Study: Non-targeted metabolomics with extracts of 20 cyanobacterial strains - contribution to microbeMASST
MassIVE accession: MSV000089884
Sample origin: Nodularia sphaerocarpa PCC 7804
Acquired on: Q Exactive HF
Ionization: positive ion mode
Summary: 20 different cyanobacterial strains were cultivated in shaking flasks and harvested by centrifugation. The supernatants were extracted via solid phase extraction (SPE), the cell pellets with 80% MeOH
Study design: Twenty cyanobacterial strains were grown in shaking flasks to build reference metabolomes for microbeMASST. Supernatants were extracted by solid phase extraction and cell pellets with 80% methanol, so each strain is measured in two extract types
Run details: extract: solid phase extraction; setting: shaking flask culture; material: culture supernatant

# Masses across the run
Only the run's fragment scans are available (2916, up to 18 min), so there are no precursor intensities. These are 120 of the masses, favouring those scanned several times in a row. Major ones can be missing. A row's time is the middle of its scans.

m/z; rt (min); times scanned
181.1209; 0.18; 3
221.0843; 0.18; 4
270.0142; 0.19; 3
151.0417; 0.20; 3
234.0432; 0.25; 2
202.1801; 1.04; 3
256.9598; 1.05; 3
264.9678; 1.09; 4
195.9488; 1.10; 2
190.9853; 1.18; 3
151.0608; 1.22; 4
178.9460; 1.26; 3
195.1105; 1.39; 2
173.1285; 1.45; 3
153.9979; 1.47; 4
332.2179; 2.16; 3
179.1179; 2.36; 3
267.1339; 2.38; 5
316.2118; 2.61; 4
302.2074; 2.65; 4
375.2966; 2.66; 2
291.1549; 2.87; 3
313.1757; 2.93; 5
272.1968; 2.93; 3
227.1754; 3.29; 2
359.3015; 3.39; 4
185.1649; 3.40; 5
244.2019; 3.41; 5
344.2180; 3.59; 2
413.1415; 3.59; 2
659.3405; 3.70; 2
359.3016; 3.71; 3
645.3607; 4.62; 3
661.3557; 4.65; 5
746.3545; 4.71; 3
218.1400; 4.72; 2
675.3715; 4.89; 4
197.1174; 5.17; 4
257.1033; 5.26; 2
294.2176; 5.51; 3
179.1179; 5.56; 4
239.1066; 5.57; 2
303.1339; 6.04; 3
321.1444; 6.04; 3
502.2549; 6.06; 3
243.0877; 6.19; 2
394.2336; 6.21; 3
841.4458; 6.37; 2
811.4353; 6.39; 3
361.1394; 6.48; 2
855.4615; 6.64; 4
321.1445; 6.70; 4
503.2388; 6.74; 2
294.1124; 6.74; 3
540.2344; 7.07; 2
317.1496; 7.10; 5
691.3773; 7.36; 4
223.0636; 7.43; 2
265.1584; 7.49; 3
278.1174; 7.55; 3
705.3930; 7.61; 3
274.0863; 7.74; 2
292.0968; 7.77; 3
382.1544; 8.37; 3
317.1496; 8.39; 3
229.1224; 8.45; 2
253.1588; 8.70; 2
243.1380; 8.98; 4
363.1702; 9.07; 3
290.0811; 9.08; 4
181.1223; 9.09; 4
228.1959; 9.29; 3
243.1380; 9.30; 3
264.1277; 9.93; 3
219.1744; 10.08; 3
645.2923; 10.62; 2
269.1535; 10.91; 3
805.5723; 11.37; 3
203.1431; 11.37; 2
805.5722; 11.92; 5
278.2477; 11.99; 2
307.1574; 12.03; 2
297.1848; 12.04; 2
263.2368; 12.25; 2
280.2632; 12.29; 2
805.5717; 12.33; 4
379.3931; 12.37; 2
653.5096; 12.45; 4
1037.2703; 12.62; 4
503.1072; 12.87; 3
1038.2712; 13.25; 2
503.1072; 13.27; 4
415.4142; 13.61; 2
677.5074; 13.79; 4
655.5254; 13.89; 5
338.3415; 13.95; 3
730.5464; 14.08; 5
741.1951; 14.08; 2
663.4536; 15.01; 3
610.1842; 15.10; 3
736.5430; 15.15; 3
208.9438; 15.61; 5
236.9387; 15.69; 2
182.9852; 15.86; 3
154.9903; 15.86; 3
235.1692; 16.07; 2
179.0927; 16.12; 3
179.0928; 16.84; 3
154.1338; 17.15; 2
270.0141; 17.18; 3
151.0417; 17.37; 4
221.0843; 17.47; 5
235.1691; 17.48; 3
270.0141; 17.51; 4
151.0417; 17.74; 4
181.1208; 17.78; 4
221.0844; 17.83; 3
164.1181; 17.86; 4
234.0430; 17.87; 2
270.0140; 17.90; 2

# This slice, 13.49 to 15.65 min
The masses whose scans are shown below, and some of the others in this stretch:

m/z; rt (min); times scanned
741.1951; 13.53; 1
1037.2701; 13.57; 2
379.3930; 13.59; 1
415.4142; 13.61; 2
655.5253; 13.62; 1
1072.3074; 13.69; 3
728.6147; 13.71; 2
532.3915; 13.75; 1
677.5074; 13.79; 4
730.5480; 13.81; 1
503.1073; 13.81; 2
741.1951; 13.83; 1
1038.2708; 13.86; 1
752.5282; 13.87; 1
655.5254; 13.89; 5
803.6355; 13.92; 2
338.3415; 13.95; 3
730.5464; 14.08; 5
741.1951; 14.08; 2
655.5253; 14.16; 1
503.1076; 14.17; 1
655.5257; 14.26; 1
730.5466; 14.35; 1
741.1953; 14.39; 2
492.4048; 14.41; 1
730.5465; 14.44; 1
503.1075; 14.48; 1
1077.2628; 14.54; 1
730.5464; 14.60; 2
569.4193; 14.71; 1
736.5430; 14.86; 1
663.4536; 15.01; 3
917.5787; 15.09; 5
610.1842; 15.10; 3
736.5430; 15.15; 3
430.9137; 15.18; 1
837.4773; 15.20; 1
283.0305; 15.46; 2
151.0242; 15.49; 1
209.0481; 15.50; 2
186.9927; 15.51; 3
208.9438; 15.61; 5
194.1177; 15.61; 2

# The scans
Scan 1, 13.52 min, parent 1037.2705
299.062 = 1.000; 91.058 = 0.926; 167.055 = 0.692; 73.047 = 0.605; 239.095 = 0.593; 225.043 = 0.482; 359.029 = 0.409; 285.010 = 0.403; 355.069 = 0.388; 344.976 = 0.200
Reads as siloxane background ion.

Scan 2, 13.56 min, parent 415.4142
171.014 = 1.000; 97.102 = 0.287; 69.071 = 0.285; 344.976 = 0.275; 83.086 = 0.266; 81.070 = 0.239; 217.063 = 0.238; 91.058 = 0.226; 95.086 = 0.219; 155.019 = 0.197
Composition C26H55O3+; not identified further. This scan alone may not settle the call.

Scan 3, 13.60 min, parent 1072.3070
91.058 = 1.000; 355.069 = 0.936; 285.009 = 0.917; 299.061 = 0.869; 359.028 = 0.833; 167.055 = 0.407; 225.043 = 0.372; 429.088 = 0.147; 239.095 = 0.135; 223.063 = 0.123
Reads as siloxane background ion.

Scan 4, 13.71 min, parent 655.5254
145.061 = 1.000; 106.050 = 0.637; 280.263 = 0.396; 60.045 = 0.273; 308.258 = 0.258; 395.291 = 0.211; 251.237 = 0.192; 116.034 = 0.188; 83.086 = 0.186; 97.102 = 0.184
Likely formula C37H70N2O7 ([M+H]+, ion C37H71N2O7+).
Fragment ions:
  395.291 = C22H39N2O4+
  308.258 = C19H34NO2+
  280.263 = C18H34NO+
  251.237 = C17H31O+
  145.061 = C5H9N2O3+
  116.034 = C4H6NO3+
  106.050 = C3H8NO3+
  97.102 = C7H13+
  83.086 = C6H11+
  60.045 = C2H6NO+

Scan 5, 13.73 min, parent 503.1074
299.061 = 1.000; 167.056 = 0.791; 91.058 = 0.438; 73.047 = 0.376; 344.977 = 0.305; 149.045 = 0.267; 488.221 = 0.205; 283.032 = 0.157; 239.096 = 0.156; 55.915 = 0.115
Reads as siloxane background ion.

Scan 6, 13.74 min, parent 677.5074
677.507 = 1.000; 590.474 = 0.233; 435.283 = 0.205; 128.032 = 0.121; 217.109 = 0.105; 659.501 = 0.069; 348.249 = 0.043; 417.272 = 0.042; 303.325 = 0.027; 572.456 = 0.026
Likely formula C37H70N2O7 ([M+Na]+, ion C37H70N2NaO7+).
Fragment ions:
  677.507 = precursor
  659.501 = C37H68N2NaO6+
  572.456 = C35H60N2O4+•
  435.283 = C22H40N2NaO5+
  217.109 = C13H15NO2+•
  128.032 = C3H7NNaO3+
Candidates for C37H70N2O7 [M+Na]+, with the chance of each:
  CC(C)CCCCCCCCCCCC(=O)OC(CCCCCCCCCCCC(C)C)CC(=O)NCC(=O)NC(CO)C(=O)O (50%)
  NAGlySer 15:0/17:0, CCCCCCCCCCCCCCC(=O)OC(CCCCCCCC)CCCCCCCC(=O)NCC(=O)NC(CO)C(=O)O (11%)
  CCCC(C)CCCCCCCCCC(CC(=O)NCC(=O)NC(CO)C(=O)O)OC(=O)CCCCCCCCCCCC(C)C (4%)
  none of these (35%)

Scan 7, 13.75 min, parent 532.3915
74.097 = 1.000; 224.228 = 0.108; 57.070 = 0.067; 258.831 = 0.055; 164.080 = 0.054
Small ions: 74.097 C4H12N+, 57.070 C4H9+.

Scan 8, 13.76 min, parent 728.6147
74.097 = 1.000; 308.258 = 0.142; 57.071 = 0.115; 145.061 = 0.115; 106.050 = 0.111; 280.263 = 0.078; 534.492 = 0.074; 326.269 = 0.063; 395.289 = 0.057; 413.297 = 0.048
Small ions: 145.061 C5H9N2O3+, 106.050 C3H8NO3+, 74.097 C4H12N+.

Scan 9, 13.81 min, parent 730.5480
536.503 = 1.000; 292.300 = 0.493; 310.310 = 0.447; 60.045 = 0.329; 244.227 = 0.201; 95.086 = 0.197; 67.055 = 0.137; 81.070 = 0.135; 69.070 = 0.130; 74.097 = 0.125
[M+H]+ of C40H75NO10; a weak lead is CCCCCCC=CCCCCCCCCCC(O)C(COC1OC(C(=O)O)C(O)C(O)C1O)NC(=O)C(O)CCCCCCCCCCCC or something close to it. Likely class: Sphingolipids.
Fragment ions:
  536.503 = C34H66NO3+
  310.310 = C20H40NO+
  292.300 = C20H38N+
  244.227 = C14H30NO2+
  95.086 = C7H11+
  81.070 = C6H9+
  74.097 = C4H12N+
  69.070 = C5H9+
  67.055 = C5H7+
  60.045 = C2H6NO+

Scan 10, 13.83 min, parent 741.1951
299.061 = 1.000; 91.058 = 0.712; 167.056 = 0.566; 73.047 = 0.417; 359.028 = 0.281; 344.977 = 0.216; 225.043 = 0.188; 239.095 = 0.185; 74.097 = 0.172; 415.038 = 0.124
Reads as siloxane background ion.

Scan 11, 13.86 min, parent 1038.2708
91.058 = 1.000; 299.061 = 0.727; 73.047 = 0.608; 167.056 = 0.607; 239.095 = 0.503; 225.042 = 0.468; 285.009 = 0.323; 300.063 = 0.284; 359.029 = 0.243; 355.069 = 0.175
Reads as siloxane background ion.

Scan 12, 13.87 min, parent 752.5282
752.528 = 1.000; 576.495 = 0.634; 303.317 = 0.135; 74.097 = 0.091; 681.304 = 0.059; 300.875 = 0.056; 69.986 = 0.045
Elutes with scan 9, and the two masses fit one molecule, C40H75NO10, as [M+H]+ there and [M+Na]+ here. So this ion is probably C40H75NNaO10+.

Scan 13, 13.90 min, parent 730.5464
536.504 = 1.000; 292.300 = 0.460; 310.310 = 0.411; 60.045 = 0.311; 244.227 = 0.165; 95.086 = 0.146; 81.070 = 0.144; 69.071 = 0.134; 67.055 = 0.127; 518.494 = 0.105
[M+H]+ of C40H75NO10; a weak lead is CCCCCCC=CCCCCCCCCCC(O)C(COC1OC(C(=O)O)C(O)C(O)C1O)NC(=O)C(O)CCCCCCCCCCCC or something close to it. Likely class: Sphingolipids.
Fragment ions:
  536.504 = C34H66NO3+
  518.494 = C34H64NO2+
  310.310 = C20H40NO+
  292.300 = C20H38N+
  244.227 = C14H30NO2+
  95.086 = C7H11+
  81.070 = C6H9+
  69.071 = C5H9+
  67.055 = C5H7+
  60.045 = C2H6NO+

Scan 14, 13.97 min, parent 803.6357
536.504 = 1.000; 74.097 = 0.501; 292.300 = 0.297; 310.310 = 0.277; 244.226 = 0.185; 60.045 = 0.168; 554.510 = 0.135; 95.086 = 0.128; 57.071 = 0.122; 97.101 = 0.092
Small ions: 97.101 C7H13+, 95.086 C7H11+, 74.097 C4H12N+, 60.045 C2H6NO+, 57.071 C4H9+.

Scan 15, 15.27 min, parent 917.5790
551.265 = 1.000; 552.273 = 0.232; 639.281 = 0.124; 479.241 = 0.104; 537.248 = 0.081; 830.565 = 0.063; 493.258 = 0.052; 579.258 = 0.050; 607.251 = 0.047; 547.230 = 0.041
Tentative composition C56H77N4O7+.
Fragment ions:
  639.281 = C36H39N4O7+
  552.273 = C30H38N3O7+
  551.265 = C33H35N4O4+
  479.241 = C27H33N3O5+•
Candidates for C56H76N4O7 [M+H]+, with the chance of each:
  C=Cc1c(C)c2cc3nc(c4c5nc(cc6[nH]c(cc1[nH]2)c(C)c6CC)C(C)=C5C(=O)OC4(OC)C(=O)OC)C(CCC(=O)OCC=C(C)CCCC(C)CCCC(C)CCCC(C)C)C3C (17%)
  C=Cc1c2[nH]c(c1C)C=C1N=C(C(=C(O)C(=O)OC)C3=NC(=CC4=NC(=C2)C(C)=C4CC)C(C)=C3C(=O)OC)C(CCC(=O)OCC=C(C)CCCC(C)CCCC(C)CCCC(C)C)C1C (6%)
  none of these (77%)

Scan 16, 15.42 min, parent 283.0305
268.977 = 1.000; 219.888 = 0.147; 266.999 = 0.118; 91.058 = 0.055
Reads as inorganic or metal-containing ion.

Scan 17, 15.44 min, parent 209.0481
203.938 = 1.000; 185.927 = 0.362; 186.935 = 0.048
Reads as inorganic or metal-containing ion. This scan alone may not settle the call.

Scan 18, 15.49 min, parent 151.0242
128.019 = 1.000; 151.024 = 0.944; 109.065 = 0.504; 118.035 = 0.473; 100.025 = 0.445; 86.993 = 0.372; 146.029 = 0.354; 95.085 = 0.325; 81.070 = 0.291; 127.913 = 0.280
No annotation.

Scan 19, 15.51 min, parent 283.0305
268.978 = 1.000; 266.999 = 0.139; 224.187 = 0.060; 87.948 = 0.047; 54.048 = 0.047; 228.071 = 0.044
Reads as inorganic or metal-containing ion. This scan alone may not settle the call.

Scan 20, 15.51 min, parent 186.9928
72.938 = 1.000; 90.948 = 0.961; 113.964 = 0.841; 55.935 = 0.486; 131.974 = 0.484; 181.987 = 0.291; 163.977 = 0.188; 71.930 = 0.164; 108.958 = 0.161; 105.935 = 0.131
Reads as inorganic or metal-containing ion.

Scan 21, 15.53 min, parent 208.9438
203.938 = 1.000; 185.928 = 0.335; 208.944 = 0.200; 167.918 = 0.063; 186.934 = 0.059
Reads as inorganic or metal-containing ion.

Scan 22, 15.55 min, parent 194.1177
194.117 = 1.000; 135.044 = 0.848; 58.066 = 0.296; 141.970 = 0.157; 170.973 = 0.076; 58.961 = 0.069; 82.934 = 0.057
Tentatively (4-carboxyphenyl)methyl-trimethylazanium, C[N+](C)(C)Cc1ccc(C(=O)O)cc1 (C11H16NO2, [M]+).
Fragment ions:
  194.117 = precursor
  135.044 = C8H7O2+
  58.066 = C3H8N+
Candidates for C11H16NO2 [M]+, with the chance of each:
  (4-carboxyphenyl)methyl-trimethylazanium, C[N+](C)(C)Cc1ccc(C(=O)O)cc1 (55%)
  (3-carboxyphenyl)methyl-trimethylazanium, C[N+](C)(C)Cc1cccc(C(=O)O)c1 (6%)
  none of these (39%)

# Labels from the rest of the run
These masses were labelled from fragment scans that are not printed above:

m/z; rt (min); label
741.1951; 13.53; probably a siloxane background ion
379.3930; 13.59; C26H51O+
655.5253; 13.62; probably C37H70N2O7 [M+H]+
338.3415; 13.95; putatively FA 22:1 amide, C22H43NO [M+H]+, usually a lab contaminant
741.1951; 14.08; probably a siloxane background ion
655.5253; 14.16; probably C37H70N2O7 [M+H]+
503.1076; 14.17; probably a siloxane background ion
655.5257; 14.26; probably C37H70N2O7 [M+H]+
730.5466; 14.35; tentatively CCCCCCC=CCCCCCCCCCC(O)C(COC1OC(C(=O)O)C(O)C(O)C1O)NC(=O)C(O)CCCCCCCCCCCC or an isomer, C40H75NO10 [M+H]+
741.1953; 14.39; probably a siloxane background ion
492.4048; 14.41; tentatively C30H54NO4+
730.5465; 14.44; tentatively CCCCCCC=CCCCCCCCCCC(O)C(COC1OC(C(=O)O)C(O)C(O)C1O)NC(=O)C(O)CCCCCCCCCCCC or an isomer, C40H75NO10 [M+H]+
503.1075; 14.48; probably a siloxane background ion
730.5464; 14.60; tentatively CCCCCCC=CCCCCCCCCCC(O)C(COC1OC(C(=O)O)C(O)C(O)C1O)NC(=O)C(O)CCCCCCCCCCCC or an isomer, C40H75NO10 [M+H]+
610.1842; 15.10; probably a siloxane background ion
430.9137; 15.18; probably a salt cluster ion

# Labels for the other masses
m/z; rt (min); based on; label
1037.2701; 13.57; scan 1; probably a siloxane background ion
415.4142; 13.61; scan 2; probably C26H55O3+
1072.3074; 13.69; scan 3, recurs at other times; probably a siloxane background ion (perhaps background, or a peak's tail)
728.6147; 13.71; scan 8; not assigned
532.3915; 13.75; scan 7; not assigned
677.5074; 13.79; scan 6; probably C37H70N2O7 [M+Na]+
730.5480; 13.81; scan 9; tentatively CCCCCCC=CCCCCCCCCCC(O)C(COC1OC(C(=O)O)C(O)C(O)C1O)NC(=O)C(O)CCCCCCCCCCCC or an isomer, C40H75NO10 [M+H]+
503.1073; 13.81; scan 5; probably a siloxane background ion
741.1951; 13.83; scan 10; probably a siloxane background ion
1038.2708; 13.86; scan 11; probably a siloxane background ion
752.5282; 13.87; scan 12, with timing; probably [M+Na]+ of the molecule that gives 730.5480 (C40H75NO10)
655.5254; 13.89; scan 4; probably C37H70N2O7 [M+H]+
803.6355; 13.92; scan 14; not assigned
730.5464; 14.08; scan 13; tentatively CCCCCCC=CCCCCCCCCCC(O)C(COC1OC(C(=O)O)C(O)C(O)C1O)NC(=O)C(O)CCCCCCCCCCCC or an isomer, C40H75NO10 [M+H]+
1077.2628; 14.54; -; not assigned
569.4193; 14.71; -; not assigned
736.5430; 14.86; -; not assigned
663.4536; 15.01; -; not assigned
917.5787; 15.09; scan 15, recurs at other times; tentatively C56H77N4O7+ (perhaps background, or a peak's tail)
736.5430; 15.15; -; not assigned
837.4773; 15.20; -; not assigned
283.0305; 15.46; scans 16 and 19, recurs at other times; probably an inorganic or metal-containing ion (perhaps background, or a peak's tail)
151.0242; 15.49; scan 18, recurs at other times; not assigned (perhaps background, or a peak's tail)
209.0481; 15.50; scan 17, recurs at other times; probably an inorganic or metal-containing ion (perhaps background, or a peak's tail)
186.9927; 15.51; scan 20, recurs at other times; probably an inorganic or metal-containing ion (perhaps background, or a peak's tail)
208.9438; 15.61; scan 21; probably an inorganic or metal-containing ion
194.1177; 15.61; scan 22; tentatively (4-carboxyphenyl)methyl-trimethylazanium, C11H16NO2 [M]+, usually a lab contaminant

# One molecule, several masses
- At 13.81 min, 2 masses probably come from one molecule, tentatively CCCCCCC=CCCCCCCCCCC(O)C(COC1OC(C(=O)O)C(O)C(O)C1O)NC(=O)C(O)CCCCCCCCCCCC or an isomer (C40H75NO10): 730.5480 [M+H]+ and 752.5282 [M+Na]+.